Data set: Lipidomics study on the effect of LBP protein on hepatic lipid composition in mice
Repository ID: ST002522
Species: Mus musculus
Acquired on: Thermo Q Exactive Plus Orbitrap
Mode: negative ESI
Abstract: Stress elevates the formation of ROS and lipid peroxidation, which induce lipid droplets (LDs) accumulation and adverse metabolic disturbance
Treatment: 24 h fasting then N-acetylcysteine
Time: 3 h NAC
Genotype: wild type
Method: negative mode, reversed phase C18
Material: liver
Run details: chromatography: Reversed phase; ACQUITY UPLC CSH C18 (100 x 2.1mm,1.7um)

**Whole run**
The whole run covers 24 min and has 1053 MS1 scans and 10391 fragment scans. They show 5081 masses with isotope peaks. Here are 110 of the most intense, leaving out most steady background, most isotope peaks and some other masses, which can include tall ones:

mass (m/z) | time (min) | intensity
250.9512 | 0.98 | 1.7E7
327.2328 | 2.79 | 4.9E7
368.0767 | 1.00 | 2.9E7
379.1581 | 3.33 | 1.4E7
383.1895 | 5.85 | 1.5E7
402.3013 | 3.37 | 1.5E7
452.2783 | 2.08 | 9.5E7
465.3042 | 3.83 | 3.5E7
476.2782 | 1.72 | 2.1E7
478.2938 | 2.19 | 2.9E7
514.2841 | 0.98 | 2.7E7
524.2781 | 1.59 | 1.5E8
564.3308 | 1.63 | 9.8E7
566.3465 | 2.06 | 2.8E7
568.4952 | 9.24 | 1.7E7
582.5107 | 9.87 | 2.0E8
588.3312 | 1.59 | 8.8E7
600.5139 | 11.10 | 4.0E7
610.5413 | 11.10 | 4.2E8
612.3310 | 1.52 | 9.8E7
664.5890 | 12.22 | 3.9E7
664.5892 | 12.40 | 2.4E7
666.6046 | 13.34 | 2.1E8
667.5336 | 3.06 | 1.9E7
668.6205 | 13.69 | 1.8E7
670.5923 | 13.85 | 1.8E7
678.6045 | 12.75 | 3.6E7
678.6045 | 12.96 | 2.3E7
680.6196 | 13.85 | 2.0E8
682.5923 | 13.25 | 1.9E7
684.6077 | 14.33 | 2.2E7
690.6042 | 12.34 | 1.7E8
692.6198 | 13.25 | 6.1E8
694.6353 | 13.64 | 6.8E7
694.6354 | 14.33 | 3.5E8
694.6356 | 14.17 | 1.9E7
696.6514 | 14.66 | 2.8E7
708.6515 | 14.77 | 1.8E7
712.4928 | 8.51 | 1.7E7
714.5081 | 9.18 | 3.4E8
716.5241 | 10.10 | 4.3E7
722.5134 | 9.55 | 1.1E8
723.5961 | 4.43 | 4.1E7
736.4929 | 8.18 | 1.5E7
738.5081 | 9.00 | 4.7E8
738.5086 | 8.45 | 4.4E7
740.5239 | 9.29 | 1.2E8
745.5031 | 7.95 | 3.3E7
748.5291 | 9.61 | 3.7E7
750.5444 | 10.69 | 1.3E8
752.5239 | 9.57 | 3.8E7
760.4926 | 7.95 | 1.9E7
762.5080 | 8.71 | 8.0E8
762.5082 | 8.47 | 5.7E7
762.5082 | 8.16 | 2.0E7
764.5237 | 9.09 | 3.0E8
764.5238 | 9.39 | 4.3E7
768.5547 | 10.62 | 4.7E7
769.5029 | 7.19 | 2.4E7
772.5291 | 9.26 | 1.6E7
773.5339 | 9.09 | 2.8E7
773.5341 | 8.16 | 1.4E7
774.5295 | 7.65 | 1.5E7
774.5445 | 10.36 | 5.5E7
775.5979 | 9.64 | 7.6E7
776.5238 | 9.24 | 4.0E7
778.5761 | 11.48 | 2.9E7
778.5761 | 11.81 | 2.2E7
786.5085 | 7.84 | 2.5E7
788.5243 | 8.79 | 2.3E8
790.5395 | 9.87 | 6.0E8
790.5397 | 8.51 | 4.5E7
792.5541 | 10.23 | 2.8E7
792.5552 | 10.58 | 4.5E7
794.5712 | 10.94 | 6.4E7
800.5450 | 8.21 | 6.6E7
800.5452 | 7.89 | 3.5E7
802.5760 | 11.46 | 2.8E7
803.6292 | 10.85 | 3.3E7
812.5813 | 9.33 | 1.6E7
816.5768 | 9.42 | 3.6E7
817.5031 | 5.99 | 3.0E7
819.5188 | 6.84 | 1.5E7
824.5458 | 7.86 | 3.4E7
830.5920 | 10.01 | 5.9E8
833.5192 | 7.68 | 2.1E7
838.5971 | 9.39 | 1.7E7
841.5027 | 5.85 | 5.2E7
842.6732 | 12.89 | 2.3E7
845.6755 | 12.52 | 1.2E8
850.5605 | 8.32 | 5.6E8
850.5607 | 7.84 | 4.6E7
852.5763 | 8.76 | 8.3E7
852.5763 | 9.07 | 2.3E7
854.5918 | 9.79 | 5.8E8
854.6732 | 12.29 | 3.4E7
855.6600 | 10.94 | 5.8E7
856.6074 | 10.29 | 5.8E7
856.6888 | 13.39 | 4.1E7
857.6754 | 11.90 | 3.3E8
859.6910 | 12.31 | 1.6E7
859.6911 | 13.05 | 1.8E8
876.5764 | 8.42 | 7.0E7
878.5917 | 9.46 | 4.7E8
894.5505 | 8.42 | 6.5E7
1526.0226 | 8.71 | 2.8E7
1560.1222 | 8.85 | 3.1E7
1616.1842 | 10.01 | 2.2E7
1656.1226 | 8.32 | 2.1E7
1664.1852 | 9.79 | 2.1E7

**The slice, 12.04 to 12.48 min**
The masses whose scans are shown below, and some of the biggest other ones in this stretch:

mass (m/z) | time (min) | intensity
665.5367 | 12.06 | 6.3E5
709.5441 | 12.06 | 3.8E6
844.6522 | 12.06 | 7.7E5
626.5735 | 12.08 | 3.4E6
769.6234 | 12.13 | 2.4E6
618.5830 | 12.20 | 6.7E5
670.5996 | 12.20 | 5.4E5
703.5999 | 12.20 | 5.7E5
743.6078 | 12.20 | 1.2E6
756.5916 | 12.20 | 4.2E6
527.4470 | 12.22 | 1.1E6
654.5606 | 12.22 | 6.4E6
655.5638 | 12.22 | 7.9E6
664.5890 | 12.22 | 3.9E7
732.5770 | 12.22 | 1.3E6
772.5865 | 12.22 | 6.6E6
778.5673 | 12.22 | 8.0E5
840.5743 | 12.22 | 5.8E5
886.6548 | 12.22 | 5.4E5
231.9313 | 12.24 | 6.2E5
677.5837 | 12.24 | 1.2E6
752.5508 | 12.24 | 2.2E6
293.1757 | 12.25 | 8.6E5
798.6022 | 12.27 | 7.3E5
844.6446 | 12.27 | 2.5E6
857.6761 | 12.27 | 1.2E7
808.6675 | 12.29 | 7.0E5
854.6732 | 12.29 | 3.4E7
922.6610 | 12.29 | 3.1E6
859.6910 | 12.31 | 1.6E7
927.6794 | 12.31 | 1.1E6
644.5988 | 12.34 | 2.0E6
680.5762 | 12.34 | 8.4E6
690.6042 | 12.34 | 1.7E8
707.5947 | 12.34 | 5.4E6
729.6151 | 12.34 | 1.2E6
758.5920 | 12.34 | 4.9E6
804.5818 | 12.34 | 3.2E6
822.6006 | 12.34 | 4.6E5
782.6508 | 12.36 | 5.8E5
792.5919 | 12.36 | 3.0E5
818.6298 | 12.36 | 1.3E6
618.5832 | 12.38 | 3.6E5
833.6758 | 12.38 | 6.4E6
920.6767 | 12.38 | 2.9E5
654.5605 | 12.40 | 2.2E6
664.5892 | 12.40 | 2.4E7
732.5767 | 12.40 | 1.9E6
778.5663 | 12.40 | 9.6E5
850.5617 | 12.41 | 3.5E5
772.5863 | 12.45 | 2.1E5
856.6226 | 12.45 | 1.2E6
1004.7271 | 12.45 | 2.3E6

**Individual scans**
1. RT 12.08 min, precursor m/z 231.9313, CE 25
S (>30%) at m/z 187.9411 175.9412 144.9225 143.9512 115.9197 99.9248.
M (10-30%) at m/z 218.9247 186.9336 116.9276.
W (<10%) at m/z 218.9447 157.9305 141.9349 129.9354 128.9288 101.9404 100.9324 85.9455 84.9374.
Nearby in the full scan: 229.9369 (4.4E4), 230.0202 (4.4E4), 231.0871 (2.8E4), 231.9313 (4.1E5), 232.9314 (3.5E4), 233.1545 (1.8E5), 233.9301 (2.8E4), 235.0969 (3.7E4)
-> Likely inorganic or metal-containing ion.

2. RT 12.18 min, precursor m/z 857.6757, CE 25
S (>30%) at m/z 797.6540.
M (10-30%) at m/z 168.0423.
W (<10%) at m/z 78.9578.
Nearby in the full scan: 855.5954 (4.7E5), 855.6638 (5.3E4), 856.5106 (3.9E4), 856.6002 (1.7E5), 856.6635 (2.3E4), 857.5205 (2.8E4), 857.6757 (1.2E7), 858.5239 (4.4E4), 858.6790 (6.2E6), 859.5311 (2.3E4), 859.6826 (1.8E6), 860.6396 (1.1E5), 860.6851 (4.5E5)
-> Lipid SM 42:2;O2 (C47H93N2O6P, [M+HCOO]-); chains and positions are not fixed.
Peak formulas, by exact mass:
168.0423 C4H11NO4P-
797.6540 C46H90N2O6P- (loss of C2H4O2)

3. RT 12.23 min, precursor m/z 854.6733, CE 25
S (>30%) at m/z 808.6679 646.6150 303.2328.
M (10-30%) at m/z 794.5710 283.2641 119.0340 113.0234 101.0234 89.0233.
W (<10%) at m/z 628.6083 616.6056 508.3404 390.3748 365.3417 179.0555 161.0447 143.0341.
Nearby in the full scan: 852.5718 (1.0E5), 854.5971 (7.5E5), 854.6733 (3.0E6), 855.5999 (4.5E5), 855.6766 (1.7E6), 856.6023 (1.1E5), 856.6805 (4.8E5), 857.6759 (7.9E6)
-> The ion is C49H92NO10-.
Peak formulas, by exact mass:
89.0233 C3H5O3-
101.0234 C4H5O3-
113.0234 C5H5O3-
119.0340 C4H7O4-
143.0341 C6H7O4-
179.0555 C6H11O6-
283.2641 C18H35O2-
303.2328 C20H31O2-
365.3417 C24H45O2-
390.3748 C26H48NO-
646.6150 C42H80NO3-
808.6679 C48H90NO8- (loss of CH2O2)

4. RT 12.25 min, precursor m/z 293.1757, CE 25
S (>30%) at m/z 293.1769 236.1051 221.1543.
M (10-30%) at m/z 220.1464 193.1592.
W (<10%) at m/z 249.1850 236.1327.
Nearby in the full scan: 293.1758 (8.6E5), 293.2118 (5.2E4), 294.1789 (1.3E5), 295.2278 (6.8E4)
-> The ion is C17H25O4-.
Peak formulas, by exact mass:
193.1592 C13H21O- (loss of C4H4O3)
220.1464 C14H20O2-•
221.1543 C14H21O2- (loss of C3H4O2)
236.1051 C13H16O4-•
249.1850 C16H25O2- (loss of CO2)
293.1769 C17H25O4- (precursor)

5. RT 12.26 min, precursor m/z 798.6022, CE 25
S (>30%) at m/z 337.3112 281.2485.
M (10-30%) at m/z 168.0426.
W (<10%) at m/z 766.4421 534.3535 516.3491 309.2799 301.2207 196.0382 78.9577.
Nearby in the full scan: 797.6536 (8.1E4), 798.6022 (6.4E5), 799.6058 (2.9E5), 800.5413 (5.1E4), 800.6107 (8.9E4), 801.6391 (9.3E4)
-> [M-H]- of PE 18:1_22:1, C45H86NO8P (rule-based lipid annotation).
Peak formulas, by exact mass:
168.0426 C4H11NO4P-
281.2485 C18H33O2-
309.2799 C20H37O2-
337.3112 C22H41O2-

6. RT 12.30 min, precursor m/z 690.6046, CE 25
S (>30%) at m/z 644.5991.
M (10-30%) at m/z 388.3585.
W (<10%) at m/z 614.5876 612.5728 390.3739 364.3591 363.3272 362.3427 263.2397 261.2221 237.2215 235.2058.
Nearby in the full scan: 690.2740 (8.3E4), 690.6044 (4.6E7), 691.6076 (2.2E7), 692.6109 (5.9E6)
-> The ion is C43H80NO5-.
Peak formulas, by exact mass:
388.3585 C26H46NO-
390.3739 C26H48NO-
614.5876 C41H76NO2- (loss of C2H4O3)
644.5991 C42H78NO3- (loss of CH2O2)

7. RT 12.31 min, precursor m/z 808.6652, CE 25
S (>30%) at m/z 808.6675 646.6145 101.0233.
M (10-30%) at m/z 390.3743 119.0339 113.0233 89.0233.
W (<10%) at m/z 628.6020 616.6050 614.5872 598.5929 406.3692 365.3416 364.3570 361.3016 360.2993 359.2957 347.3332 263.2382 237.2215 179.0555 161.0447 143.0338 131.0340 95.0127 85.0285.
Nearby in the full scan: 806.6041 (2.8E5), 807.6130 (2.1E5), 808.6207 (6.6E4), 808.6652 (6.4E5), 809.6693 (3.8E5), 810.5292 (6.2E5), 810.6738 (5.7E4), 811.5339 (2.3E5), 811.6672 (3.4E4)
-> Elutes with scan 3, and together they fit one molecule, C48H91NO8, as [M+HCOO]- there and [M-H]- here. Lipid HexCer 42:2;O2 (C48H91NO8, [M-H]-); chains and positions are not fixed.
Peak formulas, by exact mass:
113.0233 C5H5O3-
119.0339 C4H7O4-
161.0447 C6H9O5-
179.0555 C6H11O6-
365.3416 C24H45O2-
390.3743 C26H48NO-
616.6050 C41H78NO2- (loss of C7H12O6)
646.6145 C42H80NO3- (loss of C6H10O5)
808.6675 C48H90NO8- (precursor)

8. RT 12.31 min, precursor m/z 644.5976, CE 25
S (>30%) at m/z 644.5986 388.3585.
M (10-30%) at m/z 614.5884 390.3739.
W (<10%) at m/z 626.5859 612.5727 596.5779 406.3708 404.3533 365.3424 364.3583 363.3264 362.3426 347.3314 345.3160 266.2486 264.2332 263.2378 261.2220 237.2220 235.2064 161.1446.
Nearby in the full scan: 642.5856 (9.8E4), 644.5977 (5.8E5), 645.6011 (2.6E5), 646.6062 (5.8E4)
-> Appears at about the same time as scan 6, and together they fit one molecule, C42H79NO3, as [M+HCOO]- there and [M-H]- here. The ion is then C42H78NO3-.
Peak formulas, by exact mass:
235.2064 C16H27O-
237.2220 C16H29O-
261.2220 C18H29O-
263.2378 C18H31O-
266.2486 C17H32NO-
345.3160 C24H41O-
347.3314 C24H43O-
362.3426 C24H44NO-
363.3264 C24H43O2-
364.3583 C24H46NO-
365.3424 C24H45O2-
388.3585 C26H46NO-
390.3739 C26H48NO-
404.3533 C26H46NO2-
596.5779 C41H74NO- (loss of CH4O2)
612.5727 C41H74NO2- (loss of CH4O)
614.5884 C41H76NO2- (loss of CH2O)
644.5986 C42H78NO3- (precursor)

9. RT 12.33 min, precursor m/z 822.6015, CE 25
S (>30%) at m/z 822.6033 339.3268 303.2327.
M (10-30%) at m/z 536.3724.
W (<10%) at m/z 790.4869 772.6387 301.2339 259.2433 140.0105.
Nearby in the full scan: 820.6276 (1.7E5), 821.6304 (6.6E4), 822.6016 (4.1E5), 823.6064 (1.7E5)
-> The fragments point to phosphatidylethanolamine: PE 20:4_22:0, C47H86NO8P, [M-H]-.
Peak formulas, by exact mass:
259.2433 C19H31-
303.2327 C20H31O2-
339.3268 C22H43O2-
536.3724 C27H55NO7P-
822.6033 C47H85NO8P- (precursor)

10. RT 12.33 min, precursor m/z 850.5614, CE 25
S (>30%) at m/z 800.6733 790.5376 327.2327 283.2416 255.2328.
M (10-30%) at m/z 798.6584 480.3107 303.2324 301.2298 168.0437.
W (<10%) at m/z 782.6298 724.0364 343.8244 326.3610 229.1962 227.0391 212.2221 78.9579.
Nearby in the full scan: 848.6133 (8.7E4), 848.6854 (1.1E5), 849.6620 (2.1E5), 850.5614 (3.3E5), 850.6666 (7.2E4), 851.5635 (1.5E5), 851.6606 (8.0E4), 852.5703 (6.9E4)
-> Level 3: PC 16:0_22:6 | C46H80NO8P | [M+HCOO]-.
Peak formulas, by exact mass:
168.0437 C4H11NO4P-
229.1962 C17H25-
255.2328 C16H31O2-
303.2324 C20H31O2-
327.2327 C22H31O2-
480.3107 C30H42NO4-
790.5376 C45H77NO8P- (loss of C2H4O2)

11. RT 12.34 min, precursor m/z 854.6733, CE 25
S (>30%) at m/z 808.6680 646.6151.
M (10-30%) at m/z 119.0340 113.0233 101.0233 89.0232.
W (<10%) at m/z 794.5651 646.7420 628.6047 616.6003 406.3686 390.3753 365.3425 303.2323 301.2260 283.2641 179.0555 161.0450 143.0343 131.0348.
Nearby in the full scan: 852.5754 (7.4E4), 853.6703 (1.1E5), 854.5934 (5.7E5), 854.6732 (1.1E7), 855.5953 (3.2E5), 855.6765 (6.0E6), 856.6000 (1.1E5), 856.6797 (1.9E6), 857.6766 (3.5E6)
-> Comes out with scan 7, and together they fit one molecule, C48H91NO8, as [M-H]- there and [M+HCOO]- here. So this ion is probably C49H92NO10-.
Peak formulas, by exact mass:
101.0233 C4H5O3-
113.0233 C5H5O3-
119.0340 C4H7O4-
143.0343 C6H7O4-
161.0450 C6H9O5-
179.0555 C6H11O6-
283.2641 C18H35O2-
303.2323 C20H31O2-
365.3425 C24H45O2-
646.6151 C42H80NO3-
808.6680 C48H90NO8- (loss of CH2O2)

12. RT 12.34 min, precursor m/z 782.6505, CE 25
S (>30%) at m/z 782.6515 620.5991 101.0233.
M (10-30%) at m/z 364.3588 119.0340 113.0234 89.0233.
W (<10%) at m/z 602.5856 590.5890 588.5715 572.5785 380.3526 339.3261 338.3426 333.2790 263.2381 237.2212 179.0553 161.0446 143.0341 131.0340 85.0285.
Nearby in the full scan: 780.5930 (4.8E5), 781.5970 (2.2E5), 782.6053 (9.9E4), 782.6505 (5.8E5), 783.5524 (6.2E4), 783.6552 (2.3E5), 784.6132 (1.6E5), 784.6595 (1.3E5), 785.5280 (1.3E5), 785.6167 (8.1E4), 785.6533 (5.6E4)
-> Lipid HexCer 40:1;O2 (C46H89NO8, [M-H]-); chains and positions are not fixed.
Peak formulas, by exact mass:
113.0234 C5H5O3-
119.0340 C4H7O4-
143.0341 C6H7O4-
161.0446 C6H9O5-
179.0553 C6H11O6-
339.3261 C22H43O2-
364.3588 C24H46NO-
590.5890 C39H76NO2- (loss of C7H12O6)
620.5991 C40H78NO3- (loss of C6H10O5)
782.6515 C46H88NO8- (precursor)

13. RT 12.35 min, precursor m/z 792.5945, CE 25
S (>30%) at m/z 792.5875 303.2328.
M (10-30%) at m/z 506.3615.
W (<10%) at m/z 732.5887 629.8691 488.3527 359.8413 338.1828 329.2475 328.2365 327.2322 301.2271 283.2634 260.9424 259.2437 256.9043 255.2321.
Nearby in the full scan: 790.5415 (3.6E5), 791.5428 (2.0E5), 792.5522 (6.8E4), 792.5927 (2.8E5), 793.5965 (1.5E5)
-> Probably PC O-38:5, C46H84NO7P, as [M-H]-.
Peak formulas, by exact mass:
255.2321 C16H31O2-
259.2437 C19H31-
283.2634 C18H35O2-
303.2328 C20H31O2-
329.2475 C22H33O2-
506.3615 C26H53NO6P-
792.5875 C46H83NO7P- (precursor)

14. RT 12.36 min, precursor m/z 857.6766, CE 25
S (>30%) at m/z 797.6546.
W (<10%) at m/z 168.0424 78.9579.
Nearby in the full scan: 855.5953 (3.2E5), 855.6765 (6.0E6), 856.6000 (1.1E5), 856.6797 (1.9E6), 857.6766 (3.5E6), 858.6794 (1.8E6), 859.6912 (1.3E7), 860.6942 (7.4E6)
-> Lipid SM 42:2;O2 (C47H93N2O6P, [M+HCOO]-); chains and positions are not fixed.
Peak formulas, by exact mass:
168.0424 C4H11NO4P-
797.6546 C46H90N2O6P- (loss of C2H4O2)

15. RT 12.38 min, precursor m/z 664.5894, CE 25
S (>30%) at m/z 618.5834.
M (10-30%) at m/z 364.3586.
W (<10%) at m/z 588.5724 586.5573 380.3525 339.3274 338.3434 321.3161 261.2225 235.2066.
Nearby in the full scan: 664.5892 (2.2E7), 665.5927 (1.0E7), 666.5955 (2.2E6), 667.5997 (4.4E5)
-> The ion is C41H78NO5-. Likely class: Fatty Acyls.
Peak formulas, by exact mass:
261.2225 C18H29O-
364.3586 C24H46NO-
588.5724 C39H74NO2- (loss of C2H4O3)
618.5834 C40H76NO3- (loss of CH2O2)

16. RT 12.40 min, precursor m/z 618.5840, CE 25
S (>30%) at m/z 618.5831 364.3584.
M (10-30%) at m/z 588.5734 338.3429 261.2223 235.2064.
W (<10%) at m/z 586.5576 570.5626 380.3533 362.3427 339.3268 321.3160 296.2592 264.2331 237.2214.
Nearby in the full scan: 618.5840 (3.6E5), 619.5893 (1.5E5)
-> Appears at about the same time as scan 15, and together they fit one molecule, C40H77NO3, as [M+HCOO]- there and [M-H]- here. So this ion is probably C40H76NO3-.
Peak formulas, by exact mass:
235.2064 C16H27O-
261.2223 C18H29O-
264.2331 C17H30NO-
321.3160 C22H41O-
338.3429 C22H44NO-
339.3268 C22H43O2-
362.3427 C24H44NO-
364.3584 C24H46NO-
380.3533 C24H46NO2-
570.5626 C39H72NO- (loss of CH4O2)
586.5576 C39H72NO2- (loss of CH4O)
588.5734 C39H74NO2- (loss of CH2O)
618.5831 C40H76NO3- (precursor)

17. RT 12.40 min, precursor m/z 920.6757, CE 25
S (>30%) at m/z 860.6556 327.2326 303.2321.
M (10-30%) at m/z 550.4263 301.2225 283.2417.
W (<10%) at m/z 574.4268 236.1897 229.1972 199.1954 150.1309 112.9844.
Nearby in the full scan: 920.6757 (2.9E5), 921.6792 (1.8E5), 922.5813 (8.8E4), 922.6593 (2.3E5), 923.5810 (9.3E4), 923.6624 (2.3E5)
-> Probably PC O-44:6, C52H94NO7P, as [M+HCOO]-.
Peak formulas, by exact mass:
303.2321 C20H31O2-
327.2326 C22H31O2-
550.4263 C36H56NO3-
860.6556 C51H91NO7P- (loss of C2H4O2)

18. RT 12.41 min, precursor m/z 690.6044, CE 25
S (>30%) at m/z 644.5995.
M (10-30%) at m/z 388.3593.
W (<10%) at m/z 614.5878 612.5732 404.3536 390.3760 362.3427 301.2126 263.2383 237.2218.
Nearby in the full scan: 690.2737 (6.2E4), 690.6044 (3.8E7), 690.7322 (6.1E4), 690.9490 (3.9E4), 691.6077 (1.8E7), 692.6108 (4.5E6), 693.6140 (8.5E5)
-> The ion is C43H80NO5-.
Peak formulas, by exact mass:
388.3593 C26H46NO-
614.5878 C41H76NO2- (loss of C2H4O3)
644.5995 C42H78NO3- (loss of CH2O2)

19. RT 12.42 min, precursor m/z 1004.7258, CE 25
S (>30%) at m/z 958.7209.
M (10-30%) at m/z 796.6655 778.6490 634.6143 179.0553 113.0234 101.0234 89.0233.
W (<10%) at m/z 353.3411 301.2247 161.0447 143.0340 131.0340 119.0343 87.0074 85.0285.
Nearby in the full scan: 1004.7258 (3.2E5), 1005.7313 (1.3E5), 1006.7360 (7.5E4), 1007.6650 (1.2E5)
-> The ion is C54H102NO15-. Likely class: Sphingolipids.
Peak formulas, by exact mass:
101.0234 C4H5O3-
113.0234 C5H5O3-
119.0343 C4H7O4-
143.0340 C6H7O4-
161.0447 C6H9O5-
179.0553 C6H11O6-
353.3411 C23H45O2-
634.6143 C41H80NO3-
778.6490 C51H86O5-•
796.6655 C47H90NO8-
958.7209 C53H100NO13- (loss of CH2O2)

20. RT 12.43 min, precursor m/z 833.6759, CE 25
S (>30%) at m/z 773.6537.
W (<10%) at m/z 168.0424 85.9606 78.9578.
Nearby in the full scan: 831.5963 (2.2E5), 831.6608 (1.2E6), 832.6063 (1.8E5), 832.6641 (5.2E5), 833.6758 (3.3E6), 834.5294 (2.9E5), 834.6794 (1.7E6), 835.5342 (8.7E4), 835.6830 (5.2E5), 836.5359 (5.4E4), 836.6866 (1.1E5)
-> Lipid SM 40:0;O2 (C45H93N2O6P, [M+HCOO]-); chains and positions are not fixed.
Peak formulas, by exact mass:
168.0424 C4H11NO4P-
773.6537 C44H90N2O6P- (loss of C2H4O2)

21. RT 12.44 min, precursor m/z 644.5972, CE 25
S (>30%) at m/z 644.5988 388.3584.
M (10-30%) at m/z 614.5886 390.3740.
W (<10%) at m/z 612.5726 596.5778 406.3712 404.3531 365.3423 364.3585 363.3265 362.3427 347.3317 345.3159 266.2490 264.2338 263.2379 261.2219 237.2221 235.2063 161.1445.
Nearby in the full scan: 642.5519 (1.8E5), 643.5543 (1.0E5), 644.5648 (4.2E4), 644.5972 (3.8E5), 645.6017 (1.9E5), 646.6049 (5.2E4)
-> Comes out with scan 6, and together they fit one molecule, C42H79NO3, as [M+HCOO]- there and [M-H]- here. That would make the ion C42H78NO3-.
Peak formulas, by exact mass:
235.2063 C16H27O-
237.2221 C16H29O-
261.2219 C18H29O-
263.2379 C18H31O-
266.2490 C17H32NO-
345.3159 C24H41O-
347.3317 C24H43O-
362.3427 C24H44NO-
363.3265 C24H43O2-
364.3585 C24H46NO-
365.3423 C24H45O2-
388.3584 C26H46NO-
390.3740 C26H48NO-
404.3531 C26H46NO2-
596.5778 C41H74NO- (loss of CH4O2)
612.5726 C41H74NO2- (loss of CH4O)
614.5886 C41H76NO2- (loss of CH2O)
644.5988 C42H78NO3- (precursor)

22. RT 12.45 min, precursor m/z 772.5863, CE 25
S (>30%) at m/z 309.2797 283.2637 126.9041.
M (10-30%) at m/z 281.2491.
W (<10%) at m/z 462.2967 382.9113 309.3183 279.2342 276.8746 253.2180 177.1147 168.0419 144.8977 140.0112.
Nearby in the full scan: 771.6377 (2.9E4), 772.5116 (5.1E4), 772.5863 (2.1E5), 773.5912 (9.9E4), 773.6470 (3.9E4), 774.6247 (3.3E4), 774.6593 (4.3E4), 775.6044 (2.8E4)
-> The fragments point to phosphatidylethanolamine: PE 18:0_20:1, C43H84NO8P, [M-H]-.
Peak formulas, by exact mass:
140.0112 C2H7NO4P-
253.2180 C16H29O2-
281.2491 C18H33O2-
283.2637 C18H35O2-
309.2797 C20H37O2-

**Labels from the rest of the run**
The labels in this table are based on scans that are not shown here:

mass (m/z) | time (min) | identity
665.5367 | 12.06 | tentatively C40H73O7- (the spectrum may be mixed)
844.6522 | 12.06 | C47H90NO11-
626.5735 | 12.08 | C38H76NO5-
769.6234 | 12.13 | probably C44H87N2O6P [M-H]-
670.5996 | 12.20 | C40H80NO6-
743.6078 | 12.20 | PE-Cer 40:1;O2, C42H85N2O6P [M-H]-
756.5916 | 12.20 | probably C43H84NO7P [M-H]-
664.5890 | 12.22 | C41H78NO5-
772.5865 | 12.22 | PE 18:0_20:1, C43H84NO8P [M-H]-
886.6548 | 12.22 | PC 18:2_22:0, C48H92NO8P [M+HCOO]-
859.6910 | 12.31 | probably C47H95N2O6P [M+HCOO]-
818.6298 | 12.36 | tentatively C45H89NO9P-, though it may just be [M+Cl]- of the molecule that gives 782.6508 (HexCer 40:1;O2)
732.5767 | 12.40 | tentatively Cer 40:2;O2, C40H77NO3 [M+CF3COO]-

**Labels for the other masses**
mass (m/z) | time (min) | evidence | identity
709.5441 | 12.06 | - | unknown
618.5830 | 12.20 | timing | probably [M-H]- of the molecule that gives 664.5890 (C40H77NO3)
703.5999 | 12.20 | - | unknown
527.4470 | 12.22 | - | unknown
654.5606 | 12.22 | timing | probably [M+Cl]- of the molecule that gives 664.5890 (C40H77NO3)
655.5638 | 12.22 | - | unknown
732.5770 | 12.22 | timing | probably [M+HCOO+HCOONa]- of the molecule that gives 664.5890 (C40H77NO3)
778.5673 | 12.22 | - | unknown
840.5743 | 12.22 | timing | probably [M-H+HCOONa]- of the molecule that gives 772.5865 (PE 18:0_20:1)
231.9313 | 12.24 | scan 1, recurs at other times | probably an inorganic or metal-containing ion (perhaps background, or a peak's tail)
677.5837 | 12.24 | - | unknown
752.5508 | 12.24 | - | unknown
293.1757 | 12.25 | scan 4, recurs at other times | C17H25O4- (perhaps background, or a peak's tail)
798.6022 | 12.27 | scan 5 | PE 18:1_22:1, C45H86NO8P [M-H]-
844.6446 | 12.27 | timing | probably [M+Cl]- of the molecule that gives 808.6675 (HexCer 42:2;O2)
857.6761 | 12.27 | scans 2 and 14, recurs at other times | SM 42:2;O2, C47H93N2O6P [M+HCOO]- (perhaps background, or a peak's tail)
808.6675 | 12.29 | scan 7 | HexCer 42:2;O2, C48H91NO8 [M-H]-
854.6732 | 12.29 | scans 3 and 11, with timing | probably [M+HCOO]- of the molecule that gives 808.6675 (HexCer 42:2;O2)
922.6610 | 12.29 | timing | probably [M+CF3COO]- of the molecule that gives 808.6675 (HexCer 42:2;O2)
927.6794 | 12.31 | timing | probably [M+HCOO+HCOONa]- of the molecule that gives 859.6910 (C47H95N2O6P)
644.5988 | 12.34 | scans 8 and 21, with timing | probably [M-H]- of the molecule that gives 690.6042 (C42H79NO3)
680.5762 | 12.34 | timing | probably [M+Cl]- of the molecule that gives 690.6042 (C42H79NO3)
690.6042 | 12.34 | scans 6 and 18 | C43H80NO5-, which with 644.5988, 680.5762, 707.5947 and 758.5920 fits [M+HCOO]- of C42H79NO3
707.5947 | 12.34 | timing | probably [M+NO3]- of the molecule that gives 690.6042 (C42H79NO3)
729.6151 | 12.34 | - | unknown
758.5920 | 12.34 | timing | probably [M+HCOO+HCOONa]- of the molecule that gives 690.6042 (C42H79NO3)
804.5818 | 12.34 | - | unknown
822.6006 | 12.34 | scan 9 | PE 20:4_22:0, C47H86NO8P [M-H]-
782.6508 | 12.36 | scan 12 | HexCer 40:1;O2, C46H89NO8 [M-H]-
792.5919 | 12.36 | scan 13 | likely PC O-38:5, C46H84NO7P [M-H]-
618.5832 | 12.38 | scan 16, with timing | probably [M-H]- of the molecule that gives 732.5767 (tentatively Cer 40:2;O2)
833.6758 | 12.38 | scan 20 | SM 40:0;O2, C45H93N2O6P [M+HCOO]-
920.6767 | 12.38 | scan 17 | likely PC O-44:6, C52H94NO7P [M+HCOO]-
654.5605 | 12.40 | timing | probably [M+Cl]- of the molecule that gives 732.5767 (tentatively Cer 40:2;O2)
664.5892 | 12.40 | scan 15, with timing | probably [M+HCOO]- of the molecule that gives 732.5767 (tentatively Cer 40:2;O2)
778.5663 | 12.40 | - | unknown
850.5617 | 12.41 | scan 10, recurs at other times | PC 16:0_22:6, C46H80NO8P [M+HCOO]- (perhaps background, or a peak's tail)
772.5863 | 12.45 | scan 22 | PE 18:0_20:1, C43H84NO8P [M-H]-
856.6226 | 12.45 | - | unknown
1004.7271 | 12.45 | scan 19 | C54H102NO15-

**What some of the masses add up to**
- At 12.22 min, 2 masses probably come from one molecule, PE 18:0_20:1 (C43H84NO8P): 772.5865 [M-H]- and 840.5743 [M-H+HCOONa]-.
- At 12.22 min, 4 masses probably come from one molecule, C40H77NO3: 664.5890 [M+HCOO]-, 618.5830 [M-H]-, 654.5606 [M+Cl]- and 732.5770 [M+HCOO+HCOONa]-.
- At 12.29 min, 4 masses probably come from one molecule, HexCer 42:2;O2 (C48H91NO8): 808.6675 [M-H]-, 854.6732 [M+HCOO]-, 844.6446 [M+Cl]- and 922.6610 [M+CF3COO]-.
- At 12.31 min, 2 masses probably come from one molecule, C47H95N2O6P: 859.6910 [M+HCOO]- and 927.6794 [M+HCOO+HCOONa]-.
- At 12.34 min, 5 masses probably come from one molecule, C42H79NO3: 690.6042 [M+HCOO]-, 644.5988 [M-H]-, 680.5762 [M+Cl]-, 707.5947 [M+NO3]- and 758.5920 [M+HCOO+HCOONa]-.
- At 12.40 min, 4 masses probably come from one molecule, tentatively Cer 40:2;O2 (C40H77NO3): 732.5767 [M+CF3COO]-, 618.5832 [M-H]-, 664.5892 [M+HCOO]- and 654.5605 [M+Cl]-.